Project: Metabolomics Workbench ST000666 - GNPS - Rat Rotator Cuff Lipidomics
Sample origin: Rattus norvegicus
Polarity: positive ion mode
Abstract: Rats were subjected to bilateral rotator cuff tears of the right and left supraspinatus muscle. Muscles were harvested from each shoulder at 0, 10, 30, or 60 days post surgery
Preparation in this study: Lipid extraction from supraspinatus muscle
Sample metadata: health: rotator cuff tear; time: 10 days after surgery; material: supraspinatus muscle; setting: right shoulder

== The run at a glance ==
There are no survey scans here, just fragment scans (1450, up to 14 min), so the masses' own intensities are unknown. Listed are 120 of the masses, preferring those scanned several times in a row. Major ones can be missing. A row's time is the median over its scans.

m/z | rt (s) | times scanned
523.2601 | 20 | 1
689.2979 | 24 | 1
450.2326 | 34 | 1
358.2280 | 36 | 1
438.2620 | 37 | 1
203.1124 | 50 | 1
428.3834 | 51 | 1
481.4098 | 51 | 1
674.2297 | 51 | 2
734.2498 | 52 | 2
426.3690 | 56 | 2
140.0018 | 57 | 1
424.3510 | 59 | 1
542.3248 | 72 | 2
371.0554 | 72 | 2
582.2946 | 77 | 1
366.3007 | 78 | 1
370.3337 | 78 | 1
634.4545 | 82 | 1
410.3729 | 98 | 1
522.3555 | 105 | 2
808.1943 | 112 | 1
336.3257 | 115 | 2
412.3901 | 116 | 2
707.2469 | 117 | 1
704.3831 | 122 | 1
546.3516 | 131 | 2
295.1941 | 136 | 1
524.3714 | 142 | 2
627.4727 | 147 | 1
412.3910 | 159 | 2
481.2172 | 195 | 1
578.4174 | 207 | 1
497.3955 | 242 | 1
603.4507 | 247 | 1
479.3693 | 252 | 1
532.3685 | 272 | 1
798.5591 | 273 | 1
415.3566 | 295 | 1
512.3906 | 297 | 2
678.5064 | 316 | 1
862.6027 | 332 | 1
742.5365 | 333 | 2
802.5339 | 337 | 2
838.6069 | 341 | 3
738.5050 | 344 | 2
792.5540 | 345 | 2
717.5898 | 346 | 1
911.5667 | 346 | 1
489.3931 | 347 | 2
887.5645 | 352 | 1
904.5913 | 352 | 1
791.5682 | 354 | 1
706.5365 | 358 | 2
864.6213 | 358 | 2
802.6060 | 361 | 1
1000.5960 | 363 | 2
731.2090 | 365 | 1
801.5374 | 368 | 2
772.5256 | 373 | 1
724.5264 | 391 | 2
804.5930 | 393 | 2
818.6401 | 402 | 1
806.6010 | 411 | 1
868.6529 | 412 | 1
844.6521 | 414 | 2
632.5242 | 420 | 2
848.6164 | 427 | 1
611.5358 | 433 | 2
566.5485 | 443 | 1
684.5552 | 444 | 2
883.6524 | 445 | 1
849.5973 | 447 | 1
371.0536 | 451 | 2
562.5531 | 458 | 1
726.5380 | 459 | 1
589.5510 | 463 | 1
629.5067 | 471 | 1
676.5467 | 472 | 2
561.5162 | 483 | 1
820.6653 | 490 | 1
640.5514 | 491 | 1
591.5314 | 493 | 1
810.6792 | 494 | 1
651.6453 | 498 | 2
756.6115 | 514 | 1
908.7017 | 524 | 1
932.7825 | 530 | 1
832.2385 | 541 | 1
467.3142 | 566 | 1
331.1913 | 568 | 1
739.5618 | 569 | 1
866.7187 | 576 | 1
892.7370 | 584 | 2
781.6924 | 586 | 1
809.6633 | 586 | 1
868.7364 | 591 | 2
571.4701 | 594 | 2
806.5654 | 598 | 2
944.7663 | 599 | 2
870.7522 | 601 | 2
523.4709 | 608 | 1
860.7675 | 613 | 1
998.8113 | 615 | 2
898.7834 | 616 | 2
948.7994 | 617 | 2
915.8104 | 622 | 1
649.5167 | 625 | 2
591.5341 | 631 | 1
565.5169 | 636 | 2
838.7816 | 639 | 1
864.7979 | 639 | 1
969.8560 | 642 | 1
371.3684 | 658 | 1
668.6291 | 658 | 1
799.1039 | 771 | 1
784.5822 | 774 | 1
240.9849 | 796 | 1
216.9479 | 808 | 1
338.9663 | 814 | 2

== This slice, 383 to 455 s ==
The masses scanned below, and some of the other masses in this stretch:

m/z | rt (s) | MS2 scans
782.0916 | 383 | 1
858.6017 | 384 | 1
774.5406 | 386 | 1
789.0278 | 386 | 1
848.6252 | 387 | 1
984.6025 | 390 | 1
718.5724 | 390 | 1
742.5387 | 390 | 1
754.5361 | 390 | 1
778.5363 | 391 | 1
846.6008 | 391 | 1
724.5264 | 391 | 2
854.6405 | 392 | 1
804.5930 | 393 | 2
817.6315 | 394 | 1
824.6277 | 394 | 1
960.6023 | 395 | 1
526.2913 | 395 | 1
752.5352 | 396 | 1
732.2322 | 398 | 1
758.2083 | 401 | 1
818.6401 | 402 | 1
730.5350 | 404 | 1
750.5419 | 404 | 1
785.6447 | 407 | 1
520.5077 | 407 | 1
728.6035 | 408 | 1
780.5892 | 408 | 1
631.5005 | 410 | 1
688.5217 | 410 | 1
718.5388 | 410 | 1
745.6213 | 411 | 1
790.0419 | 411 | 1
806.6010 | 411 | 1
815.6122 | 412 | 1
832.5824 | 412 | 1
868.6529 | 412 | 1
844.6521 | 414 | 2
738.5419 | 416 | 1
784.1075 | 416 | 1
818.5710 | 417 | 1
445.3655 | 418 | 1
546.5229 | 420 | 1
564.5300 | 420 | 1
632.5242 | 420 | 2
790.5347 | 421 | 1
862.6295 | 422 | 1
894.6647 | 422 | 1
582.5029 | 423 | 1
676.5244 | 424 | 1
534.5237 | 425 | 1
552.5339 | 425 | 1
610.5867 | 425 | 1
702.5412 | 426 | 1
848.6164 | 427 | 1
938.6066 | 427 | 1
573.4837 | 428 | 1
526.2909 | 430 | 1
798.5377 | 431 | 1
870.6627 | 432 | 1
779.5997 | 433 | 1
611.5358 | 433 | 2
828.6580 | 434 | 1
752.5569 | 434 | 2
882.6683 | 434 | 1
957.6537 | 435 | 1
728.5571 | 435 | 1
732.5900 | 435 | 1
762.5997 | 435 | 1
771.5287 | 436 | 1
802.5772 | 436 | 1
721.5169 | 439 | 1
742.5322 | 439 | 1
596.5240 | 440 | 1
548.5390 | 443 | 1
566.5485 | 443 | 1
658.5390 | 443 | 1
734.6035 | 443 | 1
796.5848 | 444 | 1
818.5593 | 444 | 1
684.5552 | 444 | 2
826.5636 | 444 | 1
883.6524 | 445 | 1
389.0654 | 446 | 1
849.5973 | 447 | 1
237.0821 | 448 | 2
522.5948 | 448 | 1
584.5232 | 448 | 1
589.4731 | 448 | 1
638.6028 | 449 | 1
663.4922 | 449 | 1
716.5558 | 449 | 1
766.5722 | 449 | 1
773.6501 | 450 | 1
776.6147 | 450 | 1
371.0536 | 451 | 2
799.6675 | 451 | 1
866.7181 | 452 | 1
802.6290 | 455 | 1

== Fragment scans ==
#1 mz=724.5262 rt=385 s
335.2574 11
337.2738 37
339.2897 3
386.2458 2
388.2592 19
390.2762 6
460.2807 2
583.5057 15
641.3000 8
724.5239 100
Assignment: The ion is C41H75NO7P+.
Assigned peaks: m/z 724.5239 C41H75NO7P+ precursor; m/z 583.5057 C39H67O3+; m/z 460.2807 C23H43NO6P+; m/z 390.2762 C20H41NO4P+; m/z 388.2592 C20H39NO4P+; m/z 386.2458 C20H37NO4P+; m/z 339.2897 C21H39O3+; m/z 337.2738 C21H37O3+; m/z 335.2574 C21H35O3+

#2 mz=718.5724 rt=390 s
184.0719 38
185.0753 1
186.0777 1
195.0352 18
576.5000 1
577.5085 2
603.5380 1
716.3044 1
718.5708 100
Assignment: ether phosphatidylcholine; PC O-32:1; C40H80NO7P; [M+H]+.

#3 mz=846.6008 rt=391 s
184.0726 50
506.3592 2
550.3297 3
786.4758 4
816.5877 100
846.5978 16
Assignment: Tentative composition C49H85NO8P+. Likely class: Glycerophospholipids.
Assigned peaks: m/z 846.5978 C49H85NO8P+ precursor; m/z 816.5877 C48H83NO7P+; m/z 184.0726 C5H15NO4P+

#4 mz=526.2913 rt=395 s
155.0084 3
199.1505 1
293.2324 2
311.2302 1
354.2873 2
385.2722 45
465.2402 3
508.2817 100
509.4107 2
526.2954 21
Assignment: [M+H]+ of LPE 22:6, C27H44NO7P (rule-based lipid annotation).
Assigned peaks: m/z 526.2954 C27H45NO7P+ precursor; m/z 508.2817 C27H43NO6P+

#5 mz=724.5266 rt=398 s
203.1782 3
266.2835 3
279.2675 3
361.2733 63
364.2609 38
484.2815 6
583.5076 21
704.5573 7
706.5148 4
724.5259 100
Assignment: Tentatively the lipid PE O-36:5 (C41H74NO7P, [M+H]+).
Assigned peaks: m/z 724.5259 C41H75NO7P+ precursor; m/z 706.5148 C41H73NO6P+; m/z 583.5076 C39H67O3+; m/z 484.2815 C25H43NO6P+; m/z 364.2609 C18H39NO4P+; m/z 361.2733 C23H37O3+; m/z 279.2675 C19H35O+; m/z 266.2835 C18H36N+

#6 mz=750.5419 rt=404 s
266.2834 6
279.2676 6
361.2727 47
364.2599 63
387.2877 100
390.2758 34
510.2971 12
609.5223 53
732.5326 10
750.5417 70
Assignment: Likely formula C43H76NO7P ([M+H]+, ion C43H77NO7P+). Likely class: Glycerophospholipids.
Assigned peaks: m/z 750.5417 C43H77NO7P+ precursor; m/z 732.5326 C43H75NO6P+; m/z 510.2971 C27H45NO6P+; m/z 390.2758 C20H41NO4P+; m/z 387.2877 C25H39O3+; m/z 364.2599 C18H39NO4P+; m/z 361.2727 C23H37O3+; m/z 279.2676 C19H35O+; m/z 266.2834 C18H36N+

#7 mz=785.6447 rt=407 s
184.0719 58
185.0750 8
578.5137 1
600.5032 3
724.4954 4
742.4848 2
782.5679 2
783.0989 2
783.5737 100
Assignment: Tentative composition C45H88N2O6P+. What was isolated is the M+2 isotope of that ion.

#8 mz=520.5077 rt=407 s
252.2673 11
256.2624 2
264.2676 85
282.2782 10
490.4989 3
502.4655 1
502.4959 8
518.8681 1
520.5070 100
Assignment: The ion is C34H66NO2+. Likely class: Sphingolipids.
Assigned peaks: m/z 520.5070 C34H66NO2+ precursor; m/z 502.4959 C34H64NO+; m/z 282.2782 C18H36NO+; m/z 264.2676 C18H34N+; m/z 252.2673 C17H34N+

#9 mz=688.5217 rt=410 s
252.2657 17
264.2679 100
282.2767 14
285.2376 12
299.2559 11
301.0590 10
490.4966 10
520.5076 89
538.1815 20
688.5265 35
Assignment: Tentative composition C38H75NO7P+. A better scan would help confirm this.
Assigned peaks: m/z 688.5265 C38H75NO7P+ precursor; m/z 520.5076 C34H66NO2+; m/z 490.4966 C33H64NO+; m/z 264.2679 C18H34N+

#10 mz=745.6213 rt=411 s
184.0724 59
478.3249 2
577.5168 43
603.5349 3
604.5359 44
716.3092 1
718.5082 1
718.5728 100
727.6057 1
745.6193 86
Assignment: [M+H]+ of SM 37:1;O2, C42H85N2O6P (rule-based lipid annotation).
Assigned peaks: m/z 745.6193 C42H86N2O6P+ precursor; m/z 184.0724 C5H15NO4P+

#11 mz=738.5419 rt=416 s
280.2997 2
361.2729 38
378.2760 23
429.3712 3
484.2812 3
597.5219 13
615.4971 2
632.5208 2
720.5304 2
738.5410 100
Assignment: Likely formula C42H76NO7P ([M+H]+, ion C42H77NO7P+). Likely class: Glycerophospholipids.
Assigned peaks: m/z 738.5410 C42H77NO7P+ precursor; m/z 720.5304 C42H75NO6P+; m/z 632.5208 C39H71NO3P+; m/z 597.5219 C40H69O3+; m/z 484.2812 C25H43NO6P+; m/z 429.3712 C29H49O2+; m/z 378.2760 C19H41NO4P+; m/z 361.2729 C23H37O3+; m/z 280.2997 C19H38N+

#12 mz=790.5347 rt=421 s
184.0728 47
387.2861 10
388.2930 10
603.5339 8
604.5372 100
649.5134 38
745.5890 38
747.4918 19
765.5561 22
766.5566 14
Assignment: The ion is C45H77NO8P+. Likely class: Glycerophospholipids.
Assigned peaks: m/z 603.5339 C39H71O4+; m/z 184.0728 C5H15NO4P+

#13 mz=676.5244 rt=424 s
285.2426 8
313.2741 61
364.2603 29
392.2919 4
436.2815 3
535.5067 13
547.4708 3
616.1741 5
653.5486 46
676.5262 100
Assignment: Likely formula C37H74NO7P ([M+H]+, ion C37H75NO7P+). Likely class: Glycerophospholipids.
Assigned peaks: m/z 676.5262 C37H75NO7P+ precursor; m/z 547.4708 C35H63O4+; m/z 535.5067 C35H67O3+; m/z 436.2815 C21H43NO6P+; m/z 392.2919 C20H43NO4P+; m/z 364.2603 C18H39NO4P+; m/z 313.2741 C19H37O3+; m/z 285.2426 C17H33O3+

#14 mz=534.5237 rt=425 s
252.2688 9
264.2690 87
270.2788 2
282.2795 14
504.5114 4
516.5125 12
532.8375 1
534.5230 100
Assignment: The ion is C35H68NO2+. Likely class: Sphingolipids.
Assigned peaks: m/z 534.5230 C35H68NO2+ precursor; m/z 516.5125 C35H66NO+; m/z 504.5114 C34H66NO+; m/z 282.2795 C18H36NO+; m/z 264.2690 C18H34N+; m/z 252.2688 C17H34N+

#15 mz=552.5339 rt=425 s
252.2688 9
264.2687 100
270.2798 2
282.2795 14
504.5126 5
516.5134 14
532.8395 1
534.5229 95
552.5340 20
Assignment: [M+H]+ of Cer 18:1;O2/17:0, C35H69NO3 (rule-based lipid annotation).
Assigned peaks: m/z 552.5340 C35H70NO3+ precursor; m/z 534.5229 C35H68NO2+; m/z 516.5134 C35H66NO+; m/z 504.5126 C34H66NO+; m/z 282.2795 C18H36NO+; m/z 264.2687 C18H34N+; m/z 252.2688 C17H34N+

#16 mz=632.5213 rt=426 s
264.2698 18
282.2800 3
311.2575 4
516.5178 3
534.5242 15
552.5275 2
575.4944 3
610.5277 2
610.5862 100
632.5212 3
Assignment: Tentative composition C39H70NO5+. A better scan would help confirm this. Much of the strong signal is not assigned to this ion.

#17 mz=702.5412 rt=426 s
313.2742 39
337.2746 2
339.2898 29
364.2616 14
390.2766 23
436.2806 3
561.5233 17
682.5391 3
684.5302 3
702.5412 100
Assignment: Likely formula C39H76NO7P ([M+H]+, ion C39H77NO7P+). Likely class: Glycerophospholipids.
Assigned peaks: m/z 702.5412 C39H77NO7P+ precursor; m/z 684.5302 C39H75NO6P+; m/z 561.5233 C37H69O3+; m/z 436.2806 C21H43NO6P+; m/z 390.2766 C20H41NO4P+; m/z 364.2616 C18H39NO4P+; m/z 339.2898 C21H39O3+; m/z 337.2746 C21H37O3+; m/z 313.2742 C19H37O3+

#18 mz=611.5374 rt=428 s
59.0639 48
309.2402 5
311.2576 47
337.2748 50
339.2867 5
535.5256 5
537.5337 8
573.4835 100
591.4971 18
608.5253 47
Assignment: Likely inorganic or metal-containing ion. A better scan would help confirm this.

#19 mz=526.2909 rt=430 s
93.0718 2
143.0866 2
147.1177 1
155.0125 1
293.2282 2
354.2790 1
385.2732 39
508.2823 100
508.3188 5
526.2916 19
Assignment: Fragments are those of a lysophosphatidylethanolamine. Mass fits LPE 22:6, C27H44NO7P, as [M+H]+.
Assigned peaks: m/z 526.2916 C27H45NO7P+ precursor; m/z 508.2823 C27H43NO6P+; m/z 385.2732 C25H37O3+

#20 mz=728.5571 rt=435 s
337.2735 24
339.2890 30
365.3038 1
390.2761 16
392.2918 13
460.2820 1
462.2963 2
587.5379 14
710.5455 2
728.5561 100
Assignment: Likely formula C41H78NO7P ([M+H]+, ion C41H79NO7P+).
Assigned peaks: m/z 728.5561 C41H79NO7P+ precursor; m/z 710.5455 C41H77NO6P+; m/z 587.5379 C39H71O3+; m/z 462.2963 C23H45NO6P+; m/z 460.2820 C23H43NO6P+; m/z 392.2918 C20H43NO4P+; m/z 390.2761 C20H41NO4P+; m/z 339.2890 C21H39O3+; m/z 337.2735 C21H37O3+

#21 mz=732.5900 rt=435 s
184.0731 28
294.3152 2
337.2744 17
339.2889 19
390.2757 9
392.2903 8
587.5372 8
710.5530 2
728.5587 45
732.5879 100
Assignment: Lipid: PC O-33:1 (C41H82NO7P, [M+H]+).
Assigned peaks: m/z 732.5879 C41H83NO7P+ precursor; m/z 587.5372 C39H71O3+; m/z 392.2903 C24H40O4+•; m/z 390.2757 C20H41NO4P+; m/z 339.2889 C21H39O3+; m/z 337.2744 C21H37O3+; m/z 184.0731 C5H15NO4P+

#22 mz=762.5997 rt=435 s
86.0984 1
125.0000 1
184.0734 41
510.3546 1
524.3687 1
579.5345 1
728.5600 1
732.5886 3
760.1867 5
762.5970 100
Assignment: phosphatidylcholine; PC 34:0; C42H84NO8P; [M+H]+.
Assigned peaks: m/z 762.5970 C42H85NO8P+ precursor; m/z 732.5886 C41H83NO7P+; m/z 184.0734 C5H15NO4P+

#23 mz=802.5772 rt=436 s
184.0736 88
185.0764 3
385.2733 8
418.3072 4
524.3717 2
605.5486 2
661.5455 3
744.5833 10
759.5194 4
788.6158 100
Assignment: Tentative composition C47H81NO7P+. A better scan would help confirm this.

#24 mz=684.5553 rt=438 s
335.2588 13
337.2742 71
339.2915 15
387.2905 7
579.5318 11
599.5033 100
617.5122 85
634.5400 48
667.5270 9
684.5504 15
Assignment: The ion is C43H74NO5+.
Assigned peaks: m/z 684.5504 C43H74NO5+ precursor; m/z 667.5270 C43H71O5+; m/z 634.5400 C39H72NO5+; m/z 617.5122 C39H69O5+; m/z 599.5033 C39H67O4+; m/z 579.5318 C37H71O4+; m/z 387.2905 C25H39O3+; m/z 339.2915 C21H39O3+; m/z 337.2742 C21H37O3+; m/z 335.2588 C21H35O3+

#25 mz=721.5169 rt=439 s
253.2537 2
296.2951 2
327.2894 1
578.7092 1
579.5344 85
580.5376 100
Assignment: Tentative composition C40H75NaO7P+. This ion alone may not settle the call.

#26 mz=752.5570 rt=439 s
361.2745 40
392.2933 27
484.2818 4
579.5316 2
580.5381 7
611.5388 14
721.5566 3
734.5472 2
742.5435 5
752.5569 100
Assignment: The ion is C43H79NO7P+. Likely class: Glycerophospholipids.
Assigned peaks: m/z 752.5569 C43H79NO7P+ precursor; m/z 734.5472 C43H77NO6P+; m/z 611.5388 C41H71O3+; m/z 484.2818 C25H43NO6P+; m/z 361.2745 C23H37O3+

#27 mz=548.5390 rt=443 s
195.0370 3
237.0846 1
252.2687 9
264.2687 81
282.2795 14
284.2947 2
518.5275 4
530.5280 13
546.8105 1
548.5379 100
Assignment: The ion is C36H70NO2+. Likely class: Sphingolipids.
Assigned peaks: m/z 548.5379 C36H70NO2+ precursor; m/z 530.5280 C36H68NO+; m/z 518.5275 C35H68NO+; m/z 282.2795 C18H36NO+; m/z 264.2687 C18H34N+; m/z 252.2687 C17H34N+

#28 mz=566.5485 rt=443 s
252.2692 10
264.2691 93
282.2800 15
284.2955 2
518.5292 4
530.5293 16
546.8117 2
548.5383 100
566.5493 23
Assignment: ceramide; Cer 18:1;O2/18:0; C36H71NO3; [M+H]+.
Assigned peaks: m/z 566.5493 C36H72NO3+ precursor; m/z 548.5383 C36H70NO2+; m/z 530.5293 C36H68NO+; m/z 518.5292 C35H68NO+; m/z 282.2800 C18H36NO+; m/z 264.2691 C18H34N+; m/z 252.2692 C17H34N+

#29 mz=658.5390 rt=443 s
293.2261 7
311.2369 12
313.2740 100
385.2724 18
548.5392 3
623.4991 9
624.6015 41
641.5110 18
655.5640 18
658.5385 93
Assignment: Level 3: DG 16:0_22:6 | C41H68O5 | [M+NH4]+.
Assigned peaks: m/z 658.5385 C41H72NO5+ precursor; m/z 641.5110 C41H69O5+; m/z 385.2724 C25H37O3+; m/z 313.2740 C19H37O3+; m/z 311.2369 C22H31O+; m/z 293.2261 C22H29+

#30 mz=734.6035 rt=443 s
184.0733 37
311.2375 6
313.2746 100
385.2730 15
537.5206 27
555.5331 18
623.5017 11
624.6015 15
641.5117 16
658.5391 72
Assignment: The ion is C41H85NO7P+. Likely class: Glycerophospholipids.
Assigned peaks: m/z 623.5017 C34H72O7P+; m/z 555.5331 C35H71O4+; m/z 313.2746 C19H37O3+; m/z 311.2375 C22H31O+; m/z 184.0733 C5H15NO4P+

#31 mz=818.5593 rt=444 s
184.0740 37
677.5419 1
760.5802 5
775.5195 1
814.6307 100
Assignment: Tentative composition C45H82NNaO8P+. This ion alone may not settle the call. Much of the strong signal is not assigned to this ion.

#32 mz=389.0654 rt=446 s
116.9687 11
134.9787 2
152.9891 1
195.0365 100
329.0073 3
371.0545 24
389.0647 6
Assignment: Possibly a dimer of the ion at 195.0365. Formula candidates: C19H13F3N2O2P+ 0.47. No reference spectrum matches.

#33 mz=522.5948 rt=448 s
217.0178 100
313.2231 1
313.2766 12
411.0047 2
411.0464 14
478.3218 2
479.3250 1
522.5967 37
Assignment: Tentative composition C36H76N+. Much of the strong signal is not assigned to this ion.

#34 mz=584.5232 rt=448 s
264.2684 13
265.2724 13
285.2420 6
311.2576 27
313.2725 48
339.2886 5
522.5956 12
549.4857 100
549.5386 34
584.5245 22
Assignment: DG 16:0_16:1, C35H66O5, [M+NH4]+; diacylglycerol by its class-specific fragments.
Assigned peaks: m/z 584.5245 C35H70NO5+ precursor; m/z 549.4857 C35H65O4+; m/z 339.2886 C21H39O3+; m/z 313.2725 C19H37O3+; m/z 311.2576 C19H35O3+; m/z 285.2420 C17H33O3+; m/z 264.2684 C18H34N+

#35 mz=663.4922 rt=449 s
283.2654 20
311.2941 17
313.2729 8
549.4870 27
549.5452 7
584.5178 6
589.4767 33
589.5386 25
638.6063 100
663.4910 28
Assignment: Tentative composition C41H68NaO5+. This ion alone may not settle the call. Much of the strong signal is not assigned to this ion.

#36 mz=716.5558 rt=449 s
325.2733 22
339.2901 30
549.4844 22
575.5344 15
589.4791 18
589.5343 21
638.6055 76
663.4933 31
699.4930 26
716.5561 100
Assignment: Tentative composition C40H79NO7P+.

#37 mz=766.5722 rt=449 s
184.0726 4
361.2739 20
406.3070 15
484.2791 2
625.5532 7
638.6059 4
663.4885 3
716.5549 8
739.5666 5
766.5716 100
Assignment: The ion is C44H81NO7P+.
Assigned peaks: m/z 766.5716 C44H81NO7P+ precursor; m/z 739.5666 C43H80O7P+; m/z 663.4885 C43H68O3P+; m/z 625.5532 C42H73O3+; m/z 406.3070 C21H45NO4P+; m/z 361.2739 C23H37O3+; m/z 184.0726 C5H15NO4P+

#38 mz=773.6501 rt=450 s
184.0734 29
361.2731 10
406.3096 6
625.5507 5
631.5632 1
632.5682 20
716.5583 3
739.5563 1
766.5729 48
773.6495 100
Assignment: sphingomyelin; SM 39:1;O2; C44H89N2O6P; [M+H]+.
Assigned peaks: m/z 773.6495 C44H90N2O6P+ precursor; m/z 361.2731 C23H37O3+; m/z 184.0734 C5H15NO4P+

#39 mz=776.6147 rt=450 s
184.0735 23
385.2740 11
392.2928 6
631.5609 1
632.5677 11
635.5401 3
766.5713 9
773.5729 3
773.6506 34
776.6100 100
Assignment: Level 3: PC 35:0 | C43H86NO8P | [M+H]+.
Assigned peaks: m/z 776.6100 C43H87NO8P+ precursor; m/z 635.5401 C36H76O6P+; m/z 184.0735 C5H15NO4P+

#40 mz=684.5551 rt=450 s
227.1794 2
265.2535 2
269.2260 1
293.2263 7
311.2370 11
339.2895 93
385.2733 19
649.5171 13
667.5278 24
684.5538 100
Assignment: Lipid: DG 18:1_22:6 (C43H70O5, [M+NH4]+). Chain lengths come from the fragments; sn-positions and double-bond positions are open.
Assigned peaks: m/z 684.5538 C43H74NO5+ precursor; m/z 667.5278 C43H71O5+; m/z 649.5171 C43H69O4+; m/z 385.2733 C25H37O3+; m/z 339.2895 C21H39O3+; m/z 311.2370 C22H31O+; m/z 293.2263 C22H29+

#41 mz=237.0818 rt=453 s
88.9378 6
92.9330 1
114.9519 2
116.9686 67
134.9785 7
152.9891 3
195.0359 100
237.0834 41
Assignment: Likely inorganic or metal-containing ion.

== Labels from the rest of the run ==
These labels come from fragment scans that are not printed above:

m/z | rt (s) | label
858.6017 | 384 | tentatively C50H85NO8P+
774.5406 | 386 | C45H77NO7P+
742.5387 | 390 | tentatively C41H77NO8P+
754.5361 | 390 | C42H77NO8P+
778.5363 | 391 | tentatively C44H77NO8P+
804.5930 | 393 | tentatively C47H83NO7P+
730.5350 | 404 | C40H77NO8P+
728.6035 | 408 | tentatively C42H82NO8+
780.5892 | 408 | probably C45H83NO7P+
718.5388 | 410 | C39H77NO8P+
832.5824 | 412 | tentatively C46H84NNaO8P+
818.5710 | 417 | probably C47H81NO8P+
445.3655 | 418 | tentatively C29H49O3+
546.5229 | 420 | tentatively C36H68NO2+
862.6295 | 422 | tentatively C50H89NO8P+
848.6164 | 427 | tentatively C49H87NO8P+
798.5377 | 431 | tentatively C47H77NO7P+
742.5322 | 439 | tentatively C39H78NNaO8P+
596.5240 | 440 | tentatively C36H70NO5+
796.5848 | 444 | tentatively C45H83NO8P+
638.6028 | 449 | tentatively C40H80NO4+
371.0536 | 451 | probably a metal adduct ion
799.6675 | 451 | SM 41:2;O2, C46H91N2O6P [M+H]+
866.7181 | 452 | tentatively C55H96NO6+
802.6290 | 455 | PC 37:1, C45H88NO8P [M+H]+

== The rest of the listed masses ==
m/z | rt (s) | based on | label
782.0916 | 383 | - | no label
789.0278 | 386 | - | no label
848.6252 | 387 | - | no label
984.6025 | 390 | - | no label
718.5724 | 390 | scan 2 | PC O-32:1, C40H80NO7P [M+H]+
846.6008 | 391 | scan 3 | tentatively C49H85NO8P+
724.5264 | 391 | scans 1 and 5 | tentatively PE O-36:5, C41H74NO7P [M+H]+
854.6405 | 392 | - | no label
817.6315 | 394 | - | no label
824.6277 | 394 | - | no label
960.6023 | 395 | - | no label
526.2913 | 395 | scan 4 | LPE 22:6, C27H44NO7P [M+H]+
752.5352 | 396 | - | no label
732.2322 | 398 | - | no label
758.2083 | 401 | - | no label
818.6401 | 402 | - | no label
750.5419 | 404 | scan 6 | probably C43H76NO7P [M+H]+
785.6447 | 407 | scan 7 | perhaps an isotope peak of C45H88N2O6P+
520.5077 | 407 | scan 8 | C34H66NO2+
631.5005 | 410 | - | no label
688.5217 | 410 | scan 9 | tentatively C38H75NO7P+
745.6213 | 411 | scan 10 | SM 37:1;O2, C42H85N2O6P [M+H]+
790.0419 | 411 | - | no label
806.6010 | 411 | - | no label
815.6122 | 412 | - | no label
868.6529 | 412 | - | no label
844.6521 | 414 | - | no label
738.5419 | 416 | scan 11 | probably C42H76NO7P [M+H]+
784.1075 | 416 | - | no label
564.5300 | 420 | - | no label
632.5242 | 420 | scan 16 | tentatively C39H70NO5+ (the spectrum may be mixed)
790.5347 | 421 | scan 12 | C45H77NO8P+
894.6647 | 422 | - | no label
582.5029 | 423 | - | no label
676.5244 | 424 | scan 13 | probably C37H74NO7P [M+H]+
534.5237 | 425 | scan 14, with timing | probably [M+H-H2O]+ of the molecule that gives 552.5339 (Cer 18:1;O2/17:0)
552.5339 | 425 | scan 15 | Cer 18:1;O2/17:0, C35H69NO3 [M+H]+
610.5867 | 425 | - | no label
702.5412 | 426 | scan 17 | probably C39H76NO7P [M+H]+
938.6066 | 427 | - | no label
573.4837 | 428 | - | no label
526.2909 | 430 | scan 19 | LPE 22:6, C27H44NO7P [M+H]+
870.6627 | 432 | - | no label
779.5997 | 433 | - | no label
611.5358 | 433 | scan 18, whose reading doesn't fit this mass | no label
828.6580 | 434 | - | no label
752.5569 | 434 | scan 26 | C43H79NO7P+
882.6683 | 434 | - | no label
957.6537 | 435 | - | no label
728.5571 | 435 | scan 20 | probably C41H78NO7P [M+H]+
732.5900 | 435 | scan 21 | PC O-33:1, C41H82NO7P [M+H]+
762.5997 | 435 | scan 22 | PC 34:0, C42H84NO8P [M+H]+
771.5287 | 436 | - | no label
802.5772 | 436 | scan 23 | tentatively C47H81NO7P+
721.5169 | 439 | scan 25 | tentatively C40H75NaO7P+
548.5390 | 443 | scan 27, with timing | probably [M+H-H2O]+ of the molecule that gives 566.5485 (Cer 18:1;O2/18:0)
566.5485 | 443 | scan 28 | Cer 18:1;O2/18:0, C36H71NO3 [M+H]+
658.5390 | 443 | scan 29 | DG 16:0_22:6, C41H68O5 [M+NH4]+
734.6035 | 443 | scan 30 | C41H85NO7P+
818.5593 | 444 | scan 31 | tentatively C45H82NNaO8P+ (the spectrum may be mixed)
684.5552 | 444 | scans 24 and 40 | DG 18:1_22:6, C43H70O5 [M+NH4]+
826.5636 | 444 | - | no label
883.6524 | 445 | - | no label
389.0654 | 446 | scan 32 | no label
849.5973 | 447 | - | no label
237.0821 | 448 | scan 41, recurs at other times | probably an inorganic or metal-containing ion (perhaps background, or a peak's tail)
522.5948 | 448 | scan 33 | tentatively C36H76N+ (the spectrum may be mixed)
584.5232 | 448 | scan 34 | DG 16:0_16:1, C35H66O5 [M+NH4]+
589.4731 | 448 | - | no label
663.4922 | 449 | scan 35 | tentatively C41H68NaO5+ (the spectrum may be mixed)
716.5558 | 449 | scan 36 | tentatively C40H79NO7P+
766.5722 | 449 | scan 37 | C44H81NO7P+
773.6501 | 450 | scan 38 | SM 39:1;O2, C44H89N2O6P [M+H]+
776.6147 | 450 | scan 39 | PC 35:0, C43H86NO8P [M+H]+

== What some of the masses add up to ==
- At 425 s, 2 masses probably come from one molecule, Cer 18:1;O2/17:0 (C35H69NO3): 552.5339 [M+H]+ and 534.5237 [M+H-H2O]+.
- At 443 s, 2 masses probably come from one molecule, Cer 18:1;O2/18:0 (C36H71NO3): 566.5485 [M+H]+ and 548.5390 [M+H-H2O]+.